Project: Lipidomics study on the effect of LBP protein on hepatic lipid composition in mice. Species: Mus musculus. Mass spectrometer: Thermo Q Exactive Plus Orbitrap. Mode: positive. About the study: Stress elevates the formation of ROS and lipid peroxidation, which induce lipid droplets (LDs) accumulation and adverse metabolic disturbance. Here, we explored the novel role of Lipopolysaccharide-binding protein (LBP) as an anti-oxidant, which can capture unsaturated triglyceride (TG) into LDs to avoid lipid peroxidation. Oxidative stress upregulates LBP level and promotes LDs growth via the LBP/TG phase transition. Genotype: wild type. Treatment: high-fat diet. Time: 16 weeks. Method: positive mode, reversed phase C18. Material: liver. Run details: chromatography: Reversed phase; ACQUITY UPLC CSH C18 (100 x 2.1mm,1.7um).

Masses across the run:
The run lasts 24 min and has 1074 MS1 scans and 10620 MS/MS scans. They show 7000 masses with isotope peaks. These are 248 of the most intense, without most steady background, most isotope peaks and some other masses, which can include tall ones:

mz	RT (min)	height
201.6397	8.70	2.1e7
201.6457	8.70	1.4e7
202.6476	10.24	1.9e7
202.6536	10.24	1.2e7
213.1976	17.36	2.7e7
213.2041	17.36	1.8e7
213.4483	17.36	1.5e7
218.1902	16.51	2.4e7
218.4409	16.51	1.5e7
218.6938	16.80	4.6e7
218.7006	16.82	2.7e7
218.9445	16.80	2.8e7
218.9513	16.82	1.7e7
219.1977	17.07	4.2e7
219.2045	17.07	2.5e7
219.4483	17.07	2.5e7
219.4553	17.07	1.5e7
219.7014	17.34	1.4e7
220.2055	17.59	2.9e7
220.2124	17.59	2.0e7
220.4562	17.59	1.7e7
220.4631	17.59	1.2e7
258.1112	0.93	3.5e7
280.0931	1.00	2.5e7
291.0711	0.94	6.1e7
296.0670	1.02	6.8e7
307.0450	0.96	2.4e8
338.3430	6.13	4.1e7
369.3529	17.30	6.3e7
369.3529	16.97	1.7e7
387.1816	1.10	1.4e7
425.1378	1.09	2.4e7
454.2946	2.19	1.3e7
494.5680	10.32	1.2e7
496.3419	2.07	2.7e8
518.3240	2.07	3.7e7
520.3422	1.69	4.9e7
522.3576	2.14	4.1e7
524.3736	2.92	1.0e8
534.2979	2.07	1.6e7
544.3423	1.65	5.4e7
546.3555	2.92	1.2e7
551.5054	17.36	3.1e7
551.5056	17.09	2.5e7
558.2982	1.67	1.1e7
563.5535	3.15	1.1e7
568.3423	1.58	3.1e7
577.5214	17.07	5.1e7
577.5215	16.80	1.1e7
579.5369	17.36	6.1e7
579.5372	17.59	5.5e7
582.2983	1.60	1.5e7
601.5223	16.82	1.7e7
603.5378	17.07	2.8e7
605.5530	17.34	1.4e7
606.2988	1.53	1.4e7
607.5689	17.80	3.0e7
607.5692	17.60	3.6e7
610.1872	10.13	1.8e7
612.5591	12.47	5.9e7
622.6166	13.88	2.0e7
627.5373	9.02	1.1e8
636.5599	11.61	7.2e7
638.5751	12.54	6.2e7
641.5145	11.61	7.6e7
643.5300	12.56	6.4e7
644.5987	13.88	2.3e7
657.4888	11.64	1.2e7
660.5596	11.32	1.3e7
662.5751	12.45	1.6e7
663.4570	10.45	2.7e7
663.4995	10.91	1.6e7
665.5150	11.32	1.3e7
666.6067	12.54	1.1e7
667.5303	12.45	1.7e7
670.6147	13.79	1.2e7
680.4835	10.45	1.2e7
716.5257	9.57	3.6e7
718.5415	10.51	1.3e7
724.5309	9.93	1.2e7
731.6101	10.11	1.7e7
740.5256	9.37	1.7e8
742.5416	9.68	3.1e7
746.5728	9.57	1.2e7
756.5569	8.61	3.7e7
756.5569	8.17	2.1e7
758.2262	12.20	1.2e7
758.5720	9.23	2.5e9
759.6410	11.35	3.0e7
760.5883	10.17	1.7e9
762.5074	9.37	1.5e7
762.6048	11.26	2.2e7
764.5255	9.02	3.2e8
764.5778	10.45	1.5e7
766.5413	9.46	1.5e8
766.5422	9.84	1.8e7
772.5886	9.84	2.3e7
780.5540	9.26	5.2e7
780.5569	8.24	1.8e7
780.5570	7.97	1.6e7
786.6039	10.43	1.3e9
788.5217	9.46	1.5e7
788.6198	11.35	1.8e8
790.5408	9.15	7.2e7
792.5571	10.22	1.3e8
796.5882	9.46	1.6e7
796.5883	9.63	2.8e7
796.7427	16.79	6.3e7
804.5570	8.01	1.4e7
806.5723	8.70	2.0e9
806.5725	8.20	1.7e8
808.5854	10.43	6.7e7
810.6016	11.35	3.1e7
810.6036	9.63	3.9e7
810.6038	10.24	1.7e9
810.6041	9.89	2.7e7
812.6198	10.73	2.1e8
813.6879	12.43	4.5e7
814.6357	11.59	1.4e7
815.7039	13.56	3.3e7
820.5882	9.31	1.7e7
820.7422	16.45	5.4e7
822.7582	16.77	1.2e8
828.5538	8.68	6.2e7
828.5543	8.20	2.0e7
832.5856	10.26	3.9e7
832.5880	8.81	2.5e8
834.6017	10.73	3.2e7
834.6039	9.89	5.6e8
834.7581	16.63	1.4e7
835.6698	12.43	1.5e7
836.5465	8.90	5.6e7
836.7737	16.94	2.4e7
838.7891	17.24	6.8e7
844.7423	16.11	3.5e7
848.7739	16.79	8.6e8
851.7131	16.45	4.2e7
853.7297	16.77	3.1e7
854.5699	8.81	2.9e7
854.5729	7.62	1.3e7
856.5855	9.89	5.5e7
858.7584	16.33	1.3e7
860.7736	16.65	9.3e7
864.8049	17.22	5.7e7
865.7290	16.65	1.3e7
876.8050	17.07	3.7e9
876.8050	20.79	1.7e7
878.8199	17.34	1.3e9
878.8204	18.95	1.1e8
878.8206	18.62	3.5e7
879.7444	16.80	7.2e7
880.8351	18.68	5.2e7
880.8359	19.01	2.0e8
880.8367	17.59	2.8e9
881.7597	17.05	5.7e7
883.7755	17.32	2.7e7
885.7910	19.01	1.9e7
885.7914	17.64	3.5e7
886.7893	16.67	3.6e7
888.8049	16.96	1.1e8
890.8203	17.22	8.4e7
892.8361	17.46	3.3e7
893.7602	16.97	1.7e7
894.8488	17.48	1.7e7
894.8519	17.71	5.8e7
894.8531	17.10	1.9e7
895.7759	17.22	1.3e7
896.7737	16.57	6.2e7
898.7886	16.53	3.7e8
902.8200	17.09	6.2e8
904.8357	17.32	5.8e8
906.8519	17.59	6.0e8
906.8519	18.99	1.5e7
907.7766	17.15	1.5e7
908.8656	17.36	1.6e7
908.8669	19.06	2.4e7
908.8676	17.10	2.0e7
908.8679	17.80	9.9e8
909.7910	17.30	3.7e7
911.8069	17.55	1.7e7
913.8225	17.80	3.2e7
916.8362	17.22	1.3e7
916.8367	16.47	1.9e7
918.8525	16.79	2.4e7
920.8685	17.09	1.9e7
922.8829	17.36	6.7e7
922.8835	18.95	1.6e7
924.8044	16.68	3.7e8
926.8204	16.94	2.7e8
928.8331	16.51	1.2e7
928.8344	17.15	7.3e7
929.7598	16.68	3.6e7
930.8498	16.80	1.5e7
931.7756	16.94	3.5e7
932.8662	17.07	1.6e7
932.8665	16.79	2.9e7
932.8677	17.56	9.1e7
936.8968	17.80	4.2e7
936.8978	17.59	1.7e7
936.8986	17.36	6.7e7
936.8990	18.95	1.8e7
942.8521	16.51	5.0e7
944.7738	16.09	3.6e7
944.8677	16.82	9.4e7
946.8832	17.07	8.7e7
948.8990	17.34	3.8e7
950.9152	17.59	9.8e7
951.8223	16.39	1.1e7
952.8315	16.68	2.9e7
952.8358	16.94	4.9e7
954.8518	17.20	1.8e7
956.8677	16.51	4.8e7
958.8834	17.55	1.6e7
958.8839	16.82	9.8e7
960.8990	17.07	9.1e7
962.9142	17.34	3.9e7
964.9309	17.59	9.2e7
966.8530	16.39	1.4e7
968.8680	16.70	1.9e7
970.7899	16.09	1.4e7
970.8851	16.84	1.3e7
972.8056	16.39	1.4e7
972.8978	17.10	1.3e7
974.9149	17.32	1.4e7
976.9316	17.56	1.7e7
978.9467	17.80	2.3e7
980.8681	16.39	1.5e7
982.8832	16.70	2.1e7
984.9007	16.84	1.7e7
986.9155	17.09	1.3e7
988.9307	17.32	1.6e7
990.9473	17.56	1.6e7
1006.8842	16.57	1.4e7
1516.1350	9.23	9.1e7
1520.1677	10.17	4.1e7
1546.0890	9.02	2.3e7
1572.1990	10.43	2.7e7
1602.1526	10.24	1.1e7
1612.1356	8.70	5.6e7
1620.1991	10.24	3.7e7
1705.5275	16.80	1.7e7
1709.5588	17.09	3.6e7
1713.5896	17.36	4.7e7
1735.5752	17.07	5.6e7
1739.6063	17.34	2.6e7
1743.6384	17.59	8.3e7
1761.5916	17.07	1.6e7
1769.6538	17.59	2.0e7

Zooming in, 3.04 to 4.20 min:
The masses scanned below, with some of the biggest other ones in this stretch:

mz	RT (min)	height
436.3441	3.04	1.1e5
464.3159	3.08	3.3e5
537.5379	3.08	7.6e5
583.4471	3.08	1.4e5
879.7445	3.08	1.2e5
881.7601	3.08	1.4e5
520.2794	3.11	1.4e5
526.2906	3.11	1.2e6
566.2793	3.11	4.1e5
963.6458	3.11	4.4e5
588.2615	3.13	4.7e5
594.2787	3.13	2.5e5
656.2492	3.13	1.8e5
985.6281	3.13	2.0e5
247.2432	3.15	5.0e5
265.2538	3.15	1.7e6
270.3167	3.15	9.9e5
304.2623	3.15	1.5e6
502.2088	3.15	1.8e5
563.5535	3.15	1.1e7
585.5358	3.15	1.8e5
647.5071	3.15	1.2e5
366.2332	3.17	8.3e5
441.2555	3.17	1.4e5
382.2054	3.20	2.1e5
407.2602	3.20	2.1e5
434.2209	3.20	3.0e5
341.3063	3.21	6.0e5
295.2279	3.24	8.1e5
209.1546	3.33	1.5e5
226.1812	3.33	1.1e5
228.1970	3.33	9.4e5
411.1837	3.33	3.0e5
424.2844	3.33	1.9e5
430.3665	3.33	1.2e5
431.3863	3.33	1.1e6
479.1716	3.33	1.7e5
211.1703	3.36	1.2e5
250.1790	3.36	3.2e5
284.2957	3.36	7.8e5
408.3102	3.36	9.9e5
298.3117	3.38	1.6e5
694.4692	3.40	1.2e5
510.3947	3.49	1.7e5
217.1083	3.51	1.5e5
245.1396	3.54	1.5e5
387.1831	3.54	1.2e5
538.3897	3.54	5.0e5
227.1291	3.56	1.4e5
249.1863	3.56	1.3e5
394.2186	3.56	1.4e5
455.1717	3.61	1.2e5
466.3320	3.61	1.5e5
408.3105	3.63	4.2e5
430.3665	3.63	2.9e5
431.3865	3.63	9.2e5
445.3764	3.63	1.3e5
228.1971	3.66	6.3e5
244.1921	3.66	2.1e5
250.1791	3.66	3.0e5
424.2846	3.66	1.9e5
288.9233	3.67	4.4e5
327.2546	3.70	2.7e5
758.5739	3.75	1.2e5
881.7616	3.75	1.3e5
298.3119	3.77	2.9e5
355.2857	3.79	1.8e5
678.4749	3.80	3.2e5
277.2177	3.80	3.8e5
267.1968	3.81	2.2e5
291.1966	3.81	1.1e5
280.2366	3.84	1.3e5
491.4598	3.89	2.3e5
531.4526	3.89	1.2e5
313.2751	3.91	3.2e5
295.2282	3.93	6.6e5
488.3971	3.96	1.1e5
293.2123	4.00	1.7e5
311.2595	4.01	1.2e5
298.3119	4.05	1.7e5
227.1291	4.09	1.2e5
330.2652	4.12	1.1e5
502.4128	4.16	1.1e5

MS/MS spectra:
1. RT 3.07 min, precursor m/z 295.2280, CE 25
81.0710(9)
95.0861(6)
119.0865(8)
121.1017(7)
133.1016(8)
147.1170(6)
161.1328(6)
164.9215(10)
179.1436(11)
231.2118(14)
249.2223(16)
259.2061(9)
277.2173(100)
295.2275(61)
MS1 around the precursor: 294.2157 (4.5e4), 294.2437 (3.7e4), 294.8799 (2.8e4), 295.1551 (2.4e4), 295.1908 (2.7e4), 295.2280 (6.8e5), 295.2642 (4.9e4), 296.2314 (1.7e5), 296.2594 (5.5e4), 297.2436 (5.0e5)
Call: C18H31O3+; most likely C18H30O3 as [M+H]+. No structure assigned.

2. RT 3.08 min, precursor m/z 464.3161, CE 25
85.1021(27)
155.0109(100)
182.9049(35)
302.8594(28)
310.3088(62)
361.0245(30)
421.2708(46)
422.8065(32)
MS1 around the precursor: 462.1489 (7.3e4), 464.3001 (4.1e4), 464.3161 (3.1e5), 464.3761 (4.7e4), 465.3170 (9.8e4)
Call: A weak lead: LPE 18:0, C23H48NO7P, [M+H-H2O]+.

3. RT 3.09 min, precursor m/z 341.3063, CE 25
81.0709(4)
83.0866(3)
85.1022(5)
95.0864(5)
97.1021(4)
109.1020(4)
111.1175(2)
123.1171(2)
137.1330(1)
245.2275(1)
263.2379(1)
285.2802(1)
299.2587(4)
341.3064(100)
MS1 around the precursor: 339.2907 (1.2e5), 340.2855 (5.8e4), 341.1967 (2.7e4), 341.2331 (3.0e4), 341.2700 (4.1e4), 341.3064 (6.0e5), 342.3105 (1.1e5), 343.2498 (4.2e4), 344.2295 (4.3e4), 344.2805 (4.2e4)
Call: Likely the lipid MG 18:0 (C21H42O4, [M+H-H2O]+).
Peak formulas, by exact mass:
m/z 81.0709 C6H9+
m/z 83.0866 C6H11+
m/z 85.1022 C6H13+
m/z 95.0864 C7H11+
m/z 97.1021 C7H13+
m/z 109.1020 C8H13+
m/z 111.1175 C8H15+
m/z 123.1171 C9H15+
m/z 137.1330 C10H17+
m/z 245.2275 C18H29+
m/z 285.2802 C18H37O2+ loss of C3H4O
m/z 341.3064 C21H41O3+ precursor

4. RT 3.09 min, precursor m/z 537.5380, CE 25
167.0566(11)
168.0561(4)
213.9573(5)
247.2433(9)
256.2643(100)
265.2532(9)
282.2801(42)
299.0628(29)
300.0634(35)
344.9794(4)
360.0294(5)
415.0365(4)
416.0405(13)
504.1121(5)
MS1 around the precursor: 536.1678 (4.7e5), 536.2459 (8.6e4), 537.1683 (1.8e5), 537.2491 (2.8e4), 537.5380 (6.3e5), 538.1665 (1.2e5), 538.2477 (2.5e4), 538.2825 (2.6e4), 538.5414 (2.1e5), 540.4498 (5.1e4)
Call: Ion formula probably C34H69N2O2+. This spectrum alone may not be enough to confirm it.

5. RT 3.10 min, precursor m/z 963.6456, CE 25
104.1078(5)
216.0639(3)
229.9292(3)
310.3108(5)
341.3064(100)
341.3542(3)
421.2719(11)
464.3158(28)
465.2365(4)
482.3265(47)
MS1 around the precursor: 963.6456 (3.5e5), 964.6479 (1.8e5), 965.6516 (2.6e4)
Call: Appears at about the same time as scan 2, and together they fit one molecule, C23H48NO7P, as [M+H-H2O]+ there and [2M+H]+ here. The ion is then C46H97N2O14P2+.

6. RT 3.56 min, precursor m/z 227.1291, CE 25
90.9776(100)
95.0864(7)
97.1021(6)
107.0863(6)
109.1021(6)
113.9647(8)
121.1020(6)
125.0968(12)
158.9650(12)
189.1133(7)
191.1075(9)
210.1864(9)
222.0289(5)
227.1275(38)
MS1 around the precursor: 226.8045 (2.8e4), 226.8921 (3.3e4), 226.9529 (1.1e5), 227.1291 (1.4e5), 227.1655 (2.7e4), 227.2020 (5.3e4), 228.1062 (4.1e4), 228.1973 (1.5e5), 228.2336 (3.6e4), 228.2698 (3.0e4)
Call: Ion formula probably C12H19O4+. Some main peaks are unassigned, so the spectrum may be mixed. The spectrum may be mixed.

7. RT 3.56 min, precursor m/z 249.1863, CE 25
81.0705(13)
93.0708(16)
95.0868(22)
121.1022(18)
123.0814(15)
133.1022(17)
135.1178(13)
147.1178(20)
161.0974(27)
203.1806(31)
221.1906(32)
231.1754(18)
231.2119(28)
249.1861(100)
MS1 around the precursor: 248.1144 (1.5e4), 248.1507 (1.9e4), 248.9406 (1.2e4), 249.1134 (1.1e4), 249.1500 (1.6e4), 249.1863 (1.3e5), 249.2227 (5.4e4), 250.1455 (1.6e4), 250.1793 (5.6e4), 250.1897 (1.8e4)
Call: Ion formula C16H25O2+; adduct and structure open.
Peak formulas, by exact mass:
m/z 81.0705 C6H9+ loss of C10H16O2
m/z 93.0708 C7H9+ loss of C9H16O2
m/z 95.0868 C7H11+ loss of C9H14O2
m/z 121.1022 C9H13+ loss of C7H12O2
m/z 123.0814 C8H11O+ loss of C8H14O
m/z 133.1022 C10H13+ loss of C6H12O2
m/z 135.1178 C10H15+ loss of C6H10O2
m/z 147.1178 C11H15+ loss of C5H10O2
m/z 161.0974 C11H13O+ loss of C5H12O
m/z 203.1806 C15H23+ loss of CH2O2
m/z 231.1754 C16H23O+ loss of H2O
m/z 249.1861 C16H25O2+ precursor

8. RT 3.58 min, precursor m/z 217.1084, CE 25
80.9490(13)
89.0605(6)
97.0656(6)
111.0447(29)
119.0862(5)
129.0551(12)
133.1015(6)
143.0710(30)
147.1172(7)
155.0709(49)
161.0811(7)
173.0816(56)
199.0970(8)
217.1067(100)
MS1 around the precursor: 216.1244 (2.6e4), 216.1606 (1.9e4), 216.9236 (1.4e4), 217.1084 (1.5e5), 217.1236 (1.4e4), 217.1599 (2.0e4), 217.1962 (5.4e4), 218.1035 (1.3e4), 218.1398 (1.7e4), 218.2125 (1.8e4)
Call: Low-mass fragments fit 111.0447 C6H7O2+, 97.0656 C6H9O+, 89.0605 C4H9O2+. Formula: undetermined. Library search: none.

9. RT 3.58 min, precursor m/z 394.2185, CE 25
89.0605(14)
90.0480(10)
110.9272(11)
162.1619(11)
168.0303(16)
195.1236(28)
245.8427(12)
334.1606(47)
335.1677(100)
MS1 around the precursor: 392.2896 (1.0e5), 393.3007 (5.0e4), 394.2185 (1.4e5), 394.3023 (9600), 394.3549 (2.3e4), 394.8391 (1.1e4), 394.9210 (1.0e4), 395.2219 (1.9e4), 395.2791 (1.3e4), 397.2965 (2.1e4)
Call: Low-mass fragments fit 162.1619 C7H20N3O+, 89.0605 C4H9O2+. Formula: undetermined. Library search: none.

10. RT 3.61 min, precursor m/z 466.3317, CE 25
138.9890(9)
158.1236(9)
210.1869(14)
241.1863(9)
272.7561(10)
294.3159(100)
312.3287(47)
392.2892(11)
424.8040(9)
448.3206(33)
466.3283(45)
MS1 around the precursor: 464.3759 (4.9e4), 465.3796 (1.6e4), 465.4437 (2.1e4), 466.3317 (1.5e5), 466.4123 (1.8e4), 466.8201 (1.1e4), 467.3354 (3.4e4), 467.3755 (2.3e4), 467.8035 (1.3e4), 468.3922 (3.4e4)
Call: Ion formula probably C23H49NO6P+. Another ion of the same compound would help confirm this.

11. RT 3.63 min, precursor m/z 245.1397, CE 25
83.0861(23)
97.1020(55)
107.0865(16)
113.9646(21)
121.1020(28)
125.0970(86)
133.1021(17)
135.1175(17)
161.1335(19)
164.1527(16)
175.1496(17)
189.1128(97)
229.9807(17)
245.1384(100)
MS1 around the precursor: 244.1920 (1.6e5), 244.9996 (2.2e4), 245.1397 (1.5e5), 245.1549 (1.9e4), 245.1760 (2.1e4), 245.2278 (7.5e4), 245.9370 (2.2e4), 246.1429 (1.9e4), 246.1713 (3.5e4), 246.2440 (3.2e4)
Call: Low-mass fragments fit 135.1175 C10H15+, 125.0970 C8H13O+, 121.1020 C9H13+, 107.0865 C8H11+, 97.1020 C7H13+, 83.0861 C6H11+. Formula: undetermined. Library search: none. The spectrum may be mixed.

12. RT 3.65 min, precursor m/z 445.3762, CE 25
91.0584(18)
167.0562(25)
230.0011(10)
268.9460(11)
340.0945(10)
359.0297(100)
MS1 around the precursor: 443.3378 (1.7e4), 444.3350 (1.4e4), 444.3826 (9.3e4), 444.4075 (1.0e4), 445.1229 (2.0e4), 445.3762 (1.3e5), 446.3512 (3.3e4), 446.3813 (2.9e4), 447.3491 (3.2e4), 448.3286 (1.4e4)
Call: Likely siloxane background ion.

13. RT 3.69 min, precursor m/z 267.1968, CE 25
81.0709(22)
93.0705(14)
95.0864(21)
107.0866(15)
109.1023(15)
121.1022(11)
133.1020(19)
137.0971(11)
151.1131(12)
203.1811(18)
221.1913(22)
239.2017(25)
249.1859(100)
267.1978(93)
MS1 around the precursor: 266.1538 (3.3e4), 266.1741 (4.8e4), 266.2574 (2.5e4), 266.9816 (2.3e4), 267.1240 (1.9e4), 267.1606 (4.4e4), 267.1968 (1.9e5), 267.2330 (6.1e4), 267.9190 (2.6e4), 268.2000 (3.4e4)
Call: Ion formula C16H27O3+; adduct and structure open.
Peak formulas, by exact mass:
m/z 81.0709 C6H9+ loss of C10H18O3
m/z 93.0705 C7H9+ loss of C9H18O3
m/z 95.0864 C7H11+ loss of C9H16O3
m/z 107.0866 C8H11+ loss of C8H16O3
m/z 109.1023 C8H13+ loss of C8H14O3
m/z 121.1022 C9H13+ loss of C7H14O3
m/z 133.1020 C10H13+ loss of C6H14O3
m/z 137.0971 C9H13O+ loss of C7H14O2
m/z 151.1131 C10H15O+ loss of C6H12O2
m/z 203.1811 C15H23+ loss of CH2O2 + H2O
m/z 221.1913 C15H25O+ loss of CH2O2
m/z 239.2017 C15H27O2+ loss of CO
m/z 267.1978 C16H27O3+ precursor

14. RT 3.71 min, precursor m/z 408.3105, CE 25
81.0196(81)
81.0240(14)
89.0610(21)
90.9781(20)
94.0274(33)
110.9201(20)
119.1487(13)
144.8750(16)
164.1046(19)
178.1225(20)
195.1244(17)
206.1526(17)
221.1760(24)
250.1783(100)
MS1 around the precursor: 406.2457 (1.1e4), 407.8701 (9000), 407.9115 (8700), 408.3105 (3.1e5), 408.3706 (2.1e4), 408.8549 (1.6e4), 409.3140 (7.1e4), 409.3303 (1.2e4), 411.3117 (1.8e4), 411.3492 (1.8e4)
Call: Ion formula probably C22H43NNaO4+. Another ion of the same compound would help confirm this.
Peak formulas, by exact mass:
m/z 94.0274 C3H5NNaO+
m/z 178.1225 C9H17NNaO+
m/z 206.1526 C11H21NNaO+
m/z 221.1760 C11H25O4+ loss of C11H18NNa

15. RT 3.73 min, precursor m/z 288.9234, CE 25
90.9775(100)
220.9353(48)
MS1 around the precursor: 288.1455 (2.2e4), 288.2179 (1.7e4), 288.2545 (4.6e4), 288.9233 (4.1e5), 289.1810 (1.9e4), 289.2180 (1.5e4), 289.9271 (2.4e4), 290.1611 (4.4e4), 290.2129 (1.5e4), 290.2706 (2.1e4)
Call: Likely inorganic or metal-containing ion.

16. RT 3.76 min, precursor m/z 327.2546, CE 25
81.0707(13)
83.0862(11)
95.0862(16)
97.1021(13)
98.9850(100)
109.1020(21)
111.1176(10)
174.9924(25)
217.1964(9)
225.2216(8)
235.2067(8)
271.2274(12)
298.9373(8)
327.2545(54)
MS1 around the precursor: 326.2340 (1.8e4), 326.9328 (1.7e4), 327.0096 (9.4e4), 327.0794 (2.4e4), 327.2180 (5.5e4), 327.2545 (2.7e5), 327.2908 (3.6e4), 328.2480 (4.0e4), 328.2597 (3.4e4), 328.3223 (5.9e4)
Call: Ion formula C19H35O4+; adduct and structure open. A better scan would help confirm this. The spectrum may be mixed.

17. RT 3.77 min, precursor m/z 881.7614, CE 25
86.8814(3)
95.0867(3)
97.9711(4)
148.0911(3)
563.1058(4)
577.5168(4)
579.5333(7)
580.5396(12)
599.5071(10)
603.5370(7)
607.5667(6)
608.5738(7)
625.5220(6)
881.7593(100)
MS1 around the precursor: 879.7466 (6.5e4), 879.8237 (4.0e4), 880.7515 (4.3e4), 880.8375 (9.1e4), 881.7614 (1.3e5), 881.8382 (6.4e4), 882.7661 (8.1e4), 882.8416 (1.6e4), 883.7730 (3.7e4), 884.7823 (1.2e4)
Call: Ion formula C55H102NaO6+; adduct and structure open. A better scan would help confirm this.

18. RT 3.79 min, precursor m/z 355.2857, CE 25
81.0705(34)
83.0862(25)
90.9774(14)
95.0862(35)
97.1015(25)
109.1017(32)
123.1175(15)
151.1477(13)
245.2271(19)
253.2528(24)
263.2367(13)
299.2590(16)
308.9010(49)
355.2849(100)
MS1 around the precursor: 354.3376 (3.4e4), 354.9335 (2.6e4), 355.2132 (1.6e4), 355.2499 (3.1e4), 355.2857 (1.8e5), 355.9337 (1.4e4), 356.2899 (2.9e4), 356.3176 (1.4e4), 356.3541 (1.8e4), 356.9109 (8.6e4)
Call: Low-mass fragments fit 123.1175 C9H15+, 109.1017 C8H13+, 97.1015 C7H13+, 95.0862 C7H11+, 83.0862 C6H11+, 81.0705 C6H9+. Formula: undetermined. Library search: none.

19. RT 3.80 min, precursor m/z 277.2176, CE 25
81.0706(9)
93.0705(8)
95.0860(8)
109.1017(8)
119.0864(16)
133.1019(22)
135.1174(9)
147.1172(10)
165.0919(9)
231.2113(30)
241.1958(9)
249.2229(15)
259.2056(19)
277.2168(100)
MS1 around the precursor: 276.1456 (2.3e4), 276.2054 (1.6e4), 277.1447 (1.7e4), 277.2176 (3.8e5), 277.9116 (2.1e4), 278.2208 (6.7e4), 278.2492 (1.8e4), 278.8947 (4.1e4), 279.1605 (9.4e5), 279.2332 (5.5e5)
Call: Mass differences fit CO to 249.2229. Low-mass fragments fit 135.1174 C10H15+, 133.1019 C10H13+, 119.0864 C9H11+, 109.1017 C8H13+, 95.0860 C7H11+, 93.0705 C7H9+, 81.0706 C6H9+. Formula: undetermined. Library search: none.

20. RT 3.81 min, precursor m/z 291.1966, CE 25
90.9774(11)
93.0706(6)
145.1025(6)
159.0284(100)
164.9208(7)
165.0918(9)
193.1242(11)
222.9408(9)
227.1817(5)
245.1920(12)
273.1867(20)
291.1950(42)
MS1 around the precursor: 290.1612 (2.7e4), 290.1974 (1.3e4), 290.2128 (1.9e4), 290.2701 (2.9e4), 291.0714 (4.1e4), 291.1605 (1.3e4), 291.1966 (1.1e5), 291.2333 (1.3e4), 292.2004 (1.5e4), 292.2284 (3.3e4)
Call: Ion formula C18H27O3+; adduct and structure open. Another ion of the same compound would help confirm this. Some main peaks are unassigned, so the spectrum may be mixed.

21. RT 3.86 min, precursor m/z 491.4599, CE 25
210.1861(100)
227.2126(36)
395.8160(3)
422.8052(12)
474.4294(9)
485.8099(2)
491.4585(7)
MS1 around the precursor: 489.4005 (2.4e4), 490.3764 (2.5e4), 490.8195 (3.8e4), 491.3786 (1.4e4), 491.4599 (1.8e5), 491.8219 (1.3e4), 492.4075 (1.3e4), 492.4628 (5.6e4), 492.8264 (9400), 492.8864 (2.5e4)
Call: C31H59N2O2+; most likely C31H58N2O2 as [M+H]+. No structure assigned.
Peak formulas, by exact mass:
m/z 210.1861 C13H24NO+
m/z 491.4585 C31H59N2O2+ precursor

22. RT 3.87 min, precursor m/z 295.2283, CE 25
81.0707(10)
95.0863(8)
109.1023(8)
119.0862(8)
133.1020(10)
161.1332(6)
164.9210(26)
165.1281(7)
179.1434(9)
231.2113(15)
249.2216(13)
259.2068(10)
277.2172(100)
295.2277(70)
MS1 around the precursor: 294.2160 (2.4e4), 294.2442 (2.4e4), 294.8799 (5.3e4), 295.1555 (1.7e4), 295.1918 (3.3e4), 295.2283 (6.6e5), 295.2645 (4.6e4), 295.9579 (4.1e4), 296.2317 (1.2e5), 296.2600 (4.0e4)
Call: Ion formula C18H31O3+; adduct and structure open.

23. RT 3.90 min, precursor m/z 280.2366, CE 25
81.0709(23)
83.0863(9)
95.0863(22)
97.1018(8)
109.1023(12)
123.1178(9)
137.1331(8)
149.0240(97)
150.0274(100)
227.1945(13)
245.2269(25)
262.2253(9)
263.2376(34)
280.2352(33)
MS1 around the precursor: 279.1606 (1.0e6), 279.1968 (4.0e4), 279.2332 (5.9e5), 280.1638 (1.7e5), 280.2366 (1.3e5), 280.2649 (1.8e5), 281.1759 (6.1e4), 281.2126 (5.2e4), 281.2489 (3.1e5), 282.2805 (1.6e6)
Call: Ion formula C18H31O2+; adduct and structure open. The selected precursor is its M+1 isotope peak. The spectrum may be mixed.

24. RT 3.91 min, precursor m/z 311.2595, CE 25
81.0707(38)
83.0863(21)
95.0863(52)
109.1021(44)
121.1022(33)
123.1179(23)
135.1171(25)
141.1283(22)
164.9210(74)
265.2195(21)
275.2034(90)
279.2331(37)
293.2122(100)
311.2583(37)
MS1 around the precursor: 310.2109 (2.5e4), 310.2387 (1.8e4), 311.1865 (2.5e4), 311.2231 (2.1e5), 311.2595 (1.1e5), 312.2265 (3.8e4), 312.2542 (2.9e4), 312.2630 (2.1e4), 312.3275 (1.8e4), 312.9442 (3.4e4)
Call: Ion formula C19H35O3+; adduct and structure open. Another ion of the same compound would help confirm this. The spectrum may be mixed.

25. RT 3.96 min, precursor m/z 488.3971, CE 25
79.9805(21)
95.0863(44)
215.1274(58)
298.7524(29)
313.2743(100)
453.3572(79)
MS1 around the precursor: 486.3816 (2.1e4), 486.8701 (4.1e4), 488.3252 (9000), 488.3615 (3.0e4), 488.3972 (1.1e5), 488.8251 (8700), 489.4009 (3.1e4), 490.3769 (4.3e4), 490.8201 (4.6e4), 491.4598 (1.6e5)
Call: Ion formula C27H54NO6+; adduct and structure open. A better scan would help confirm this.

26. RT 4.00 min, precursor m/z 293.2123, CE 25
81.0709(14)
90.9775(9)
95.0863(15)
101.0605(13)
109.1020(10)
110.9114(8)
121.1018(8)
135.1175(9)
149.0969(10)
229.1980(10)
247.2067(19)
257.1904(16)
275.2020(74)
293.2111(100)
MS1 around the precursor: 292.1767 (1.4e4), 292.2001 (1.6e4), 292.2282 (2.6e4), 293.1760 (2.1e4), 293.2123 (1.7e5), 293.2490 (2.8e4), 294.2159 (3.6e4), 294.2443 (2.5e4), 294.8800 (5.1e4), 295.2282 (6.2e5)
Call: Mass differences fit H2O to 275.2020, CH2O2 to 247.2067, CH2O2 + H2O to 229.1980. Low-mass fragments fit 135.1175 C10H15+, 121.1018 C9H13+, 109.1020 C8H13+, 101.0605 C5H9O2+, 95.0863 C7H11+, 81.0709 C6H9+. Formula: undetermined. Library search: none.

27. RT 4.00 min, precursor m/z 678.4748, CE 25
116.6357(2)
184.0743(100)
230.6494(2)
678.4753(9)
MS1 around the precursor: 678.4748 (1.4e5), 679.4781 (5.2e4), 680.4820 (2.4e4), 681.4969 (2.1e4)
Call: C35H69NO9P+; most likely C35H69NO9P as [M]+. No structure assigned. A better scan would help confirm this.
Peak formulas, by exact mass:
m/z 184.0743 C5H15NO4P+
m/z 678.4753 C35H69NO9P+ precursor

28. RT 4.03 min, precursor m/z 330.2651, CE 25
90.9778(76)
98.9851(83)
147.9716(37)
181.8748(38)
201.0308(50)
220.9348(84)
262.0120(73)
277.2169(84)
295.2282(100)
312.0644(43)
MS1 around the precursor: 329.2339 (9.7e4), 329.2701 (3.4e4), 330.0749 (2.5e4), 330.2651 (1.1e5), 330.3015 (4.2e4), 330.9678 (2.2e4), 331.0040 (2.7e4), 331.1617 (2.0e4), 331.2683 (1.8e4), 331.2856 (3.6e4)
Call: Ion formula probably C18H36NO4+. The spectrum may be mixed.

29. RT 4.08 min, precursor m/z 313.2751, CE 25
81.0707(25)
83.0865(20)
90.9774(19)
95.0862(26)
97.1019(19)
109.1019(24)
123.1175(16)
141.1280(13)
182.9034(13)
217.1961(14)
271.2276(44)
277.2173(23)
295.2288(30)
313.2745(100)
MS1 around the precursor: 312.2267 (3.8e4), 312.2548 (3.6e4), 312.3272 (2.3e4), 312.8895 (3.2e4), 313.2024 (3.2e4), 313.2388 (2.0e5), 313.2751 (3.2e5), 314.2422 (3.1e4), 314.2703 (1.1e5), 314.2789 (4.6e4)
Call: Ion formula C19H37O3+; adduct and structure open. Possibly formed in the source. The spectrum may be mixed.
Peak formulas, by exact mass:
m/z 81.0707 C6H9+
m/z 83.0865 C6H11+
m/z 95.0862 C7H11+
m/z 97.1019 C7H13+
m/z 109.1019 C8H13+
m/z 123.1175 C9H15+ loss of C10H22O3
m/z 141.1280 C9H17O+ loss of C10H20O2
m/z 217.1961 C16H25+
m/z 313.2745 C19H37O3+ precursor

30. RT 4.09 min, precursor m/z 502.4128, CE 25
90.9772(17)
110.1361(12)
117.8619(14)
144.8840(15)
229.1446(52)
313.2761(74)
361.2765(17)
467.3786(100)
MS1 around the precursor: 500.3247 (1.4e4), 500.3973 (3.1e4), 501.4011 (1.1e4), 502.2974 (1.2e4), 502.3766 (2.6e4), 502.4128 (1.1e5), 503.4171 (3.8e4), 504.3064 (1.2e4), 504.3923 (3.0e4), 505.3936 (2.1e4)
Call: Ion formula probably C28H56NO6+.
Peak formulas, by exact mass:
m/z 229.1446 C12H21O4+
m/z 313.2761 C19H37O3+ loss of C9H19NO3
m/z 467.3786 C28H51O5+ loss of H2O + NH3

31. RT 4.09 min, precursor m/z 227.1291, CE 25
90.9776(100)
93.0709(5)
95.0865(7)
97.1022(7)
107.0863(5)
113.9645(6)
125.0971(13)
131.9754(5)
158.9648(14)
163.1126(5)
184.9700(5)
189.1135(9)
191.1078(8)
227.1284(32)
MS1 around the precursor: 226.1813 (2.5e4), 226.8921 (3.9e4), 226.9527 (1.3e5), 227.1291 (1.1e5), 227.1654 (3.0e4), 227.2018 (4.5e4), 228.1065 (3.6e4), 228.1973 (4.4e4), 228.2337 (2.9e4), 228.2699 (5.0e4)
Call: Ion formula probably C12H19O4+. Some main peaks are unassigned, so the spectrum may be mixed. The spectrum may be mixed.

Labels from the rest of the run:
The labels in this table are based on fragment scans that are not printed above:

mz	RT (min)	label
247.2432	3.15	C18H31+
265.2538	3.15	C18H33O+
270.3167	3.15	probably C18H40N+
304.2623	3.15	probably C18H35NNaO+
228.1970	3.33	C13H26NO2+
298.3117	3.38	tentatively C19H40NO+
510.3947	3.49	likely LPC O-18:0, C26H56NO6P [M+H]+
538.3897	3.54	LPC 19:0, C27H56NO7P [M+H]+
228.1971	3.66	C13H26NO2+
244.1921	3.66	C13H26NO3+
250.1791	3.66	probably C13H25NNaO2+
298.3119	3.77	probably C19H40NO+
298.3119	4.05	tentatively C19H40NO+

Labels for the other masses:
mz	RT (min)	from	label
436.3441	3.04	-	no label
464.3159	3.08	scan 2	tentatively LPE 18:0, C23H48NO7P [M+H-H2O]+
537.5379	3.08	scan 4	tentatively C34H69N2O2+
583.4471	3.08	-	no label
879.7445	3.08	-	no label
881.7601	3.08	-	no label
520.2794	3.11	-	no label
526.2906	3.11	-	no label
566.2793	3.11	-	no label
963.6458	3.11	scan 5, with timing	probably [2M+H]+ of the molecule that gives 464.3159 (tentatively LPE 18:0)
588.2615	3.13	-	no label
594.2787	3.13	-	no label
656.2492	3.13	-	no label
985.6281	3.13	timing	probably [2M+Na]+ of the molecule that gives 464.3159 (tentatively LPE 18:0)
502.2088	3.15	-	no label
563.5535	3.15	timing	probably [2M+H]+ of the molecule that gives 304.2623 (C18H35NO)
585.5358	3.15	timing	probably [2M+Na]+ of the molecule that gives 304.2623 (C18H35NO)
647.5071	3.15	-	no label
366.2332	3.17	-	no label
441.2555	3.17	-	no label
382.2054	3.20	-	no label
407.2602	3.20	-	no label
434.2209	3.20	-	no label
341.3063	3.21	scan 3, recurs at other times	likely MG 18:0, C21H42O4 [M+H-H2O]+ (perhaps background, or a peak's tail)
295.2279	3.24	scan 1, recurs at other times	probably C18H30O3 [M+H]+ (perhaps background, or a peak's tail)
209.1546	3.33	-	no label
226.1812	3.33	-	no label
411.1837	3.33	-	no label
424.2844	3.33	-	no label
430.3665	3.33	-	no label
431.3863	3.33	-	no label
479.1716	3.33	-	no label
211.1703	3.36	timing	probably [M+H-NH3]+ of the molecule that gives 228.1970 (C13H25NO2)
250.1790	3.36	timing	probably [M+Na]+ of the molecule that gives 228.1970 (C13H25NO2)
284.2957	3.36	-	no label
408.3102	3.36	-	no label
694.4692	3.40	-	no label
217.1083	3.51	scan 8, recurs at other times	no label (perhaps background, or a peak's tail)
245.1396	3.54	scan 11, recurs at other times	no label (perhaps background, or a peak's tail)
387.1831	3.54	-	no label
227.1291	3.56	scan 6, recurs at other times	tentatively C12H19O4+ (the spectrum may be mixed) (perhaps background, or a peak's tail)
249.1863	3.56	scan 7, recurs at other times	C16H25O2+ (perhaps background, or a peak's tail)
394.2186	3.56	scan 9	no label
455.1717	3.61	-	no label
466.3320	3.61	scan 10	tentatively C23H49NO6P+
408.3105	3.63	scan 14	tentatively C22H43NNaO4+
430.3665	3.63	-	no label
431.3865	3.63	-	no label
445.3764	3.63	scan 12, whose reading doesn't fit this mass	no label
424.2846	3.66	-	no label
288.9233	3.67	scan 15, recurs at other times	probably an inorganic or metal-containing ion (perhaps background, or a peak's tail)
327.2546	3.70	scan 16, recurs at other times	probably C19H35O4+ (the spectrum may be mixed) (perhaps background, or a peak's tail)
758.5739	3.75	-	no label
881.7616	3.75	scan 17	probably C55H102NaO6+
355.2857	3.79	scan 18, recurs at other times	no label (perhaps background, or a peak's tail)
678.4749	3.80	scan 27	probably C35H69NO9P [M]+
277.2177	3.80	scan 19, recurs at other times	no label (perhaps background, or a peak's tail)
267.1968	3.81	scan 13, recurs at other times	C16H27O3+ (perhaps background, or a peak's tail)
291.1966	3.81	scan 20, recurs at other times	probably C18H27O3+ (the spectrum may be mixed) (perhaps background, or a peak's tail)
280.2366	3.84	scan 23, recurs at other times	perhaps an isotope peak of C18H31O2+ (perhaps background, or a peak's tail)
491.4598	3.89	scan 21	probably C31H58N2O2 [M+H]+
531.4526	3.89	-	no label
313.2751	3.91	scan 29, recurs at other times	C19H37O3+ (the spectrum may be mixed) (perhaps background, or a peak's tail)
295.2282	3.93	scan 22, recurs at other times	probably C18H31O3+ (perhaps background, or a peak's tail)
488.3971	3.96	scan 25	probably C27H54NO6+
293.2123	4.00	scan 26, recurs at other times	no label (perhaps background, or a peak's tail)
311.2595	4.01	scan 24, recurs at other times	probably C19H35O3+ (the spectrum may be mixed) (perhaps background, or a peak's tail)
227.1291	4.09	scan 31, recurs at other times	tentatively C12H19O4+ (the spectrum may be mixed) (perhaps background, or a peak's tail)
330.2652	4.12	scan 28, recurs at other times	tentatively C18H36NO4+ (the spectrum may be mixed) (perhaps background, or a peak's tail)
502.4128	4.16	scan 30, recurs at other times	tentatively C28H56NO6+ (perhaps background, or a peak's tail)

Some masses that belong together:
- At 3.08 min, 3 masses probably come from one molecule, tentatively LPE 18:0 (C23H48NO7P): 464.3159 [M+H-H2O]+, 963.6458 [2M+H]+ and 985.6281 [2M+Na]+.
- At 3.15 min, 3 masses probably come from one molecule, C18H35NO: 304.2623 [M+Na]+, 563.5535 [2M+H]+ and 585.5358 [2M+Na]+.
- At 3.33 min, 3 masses probably come from one molecule, C13H25NO2: 228.1970 [M+H]+, 250.1790 [M+Na]+ and 211.1703 [M+H-NH3]+.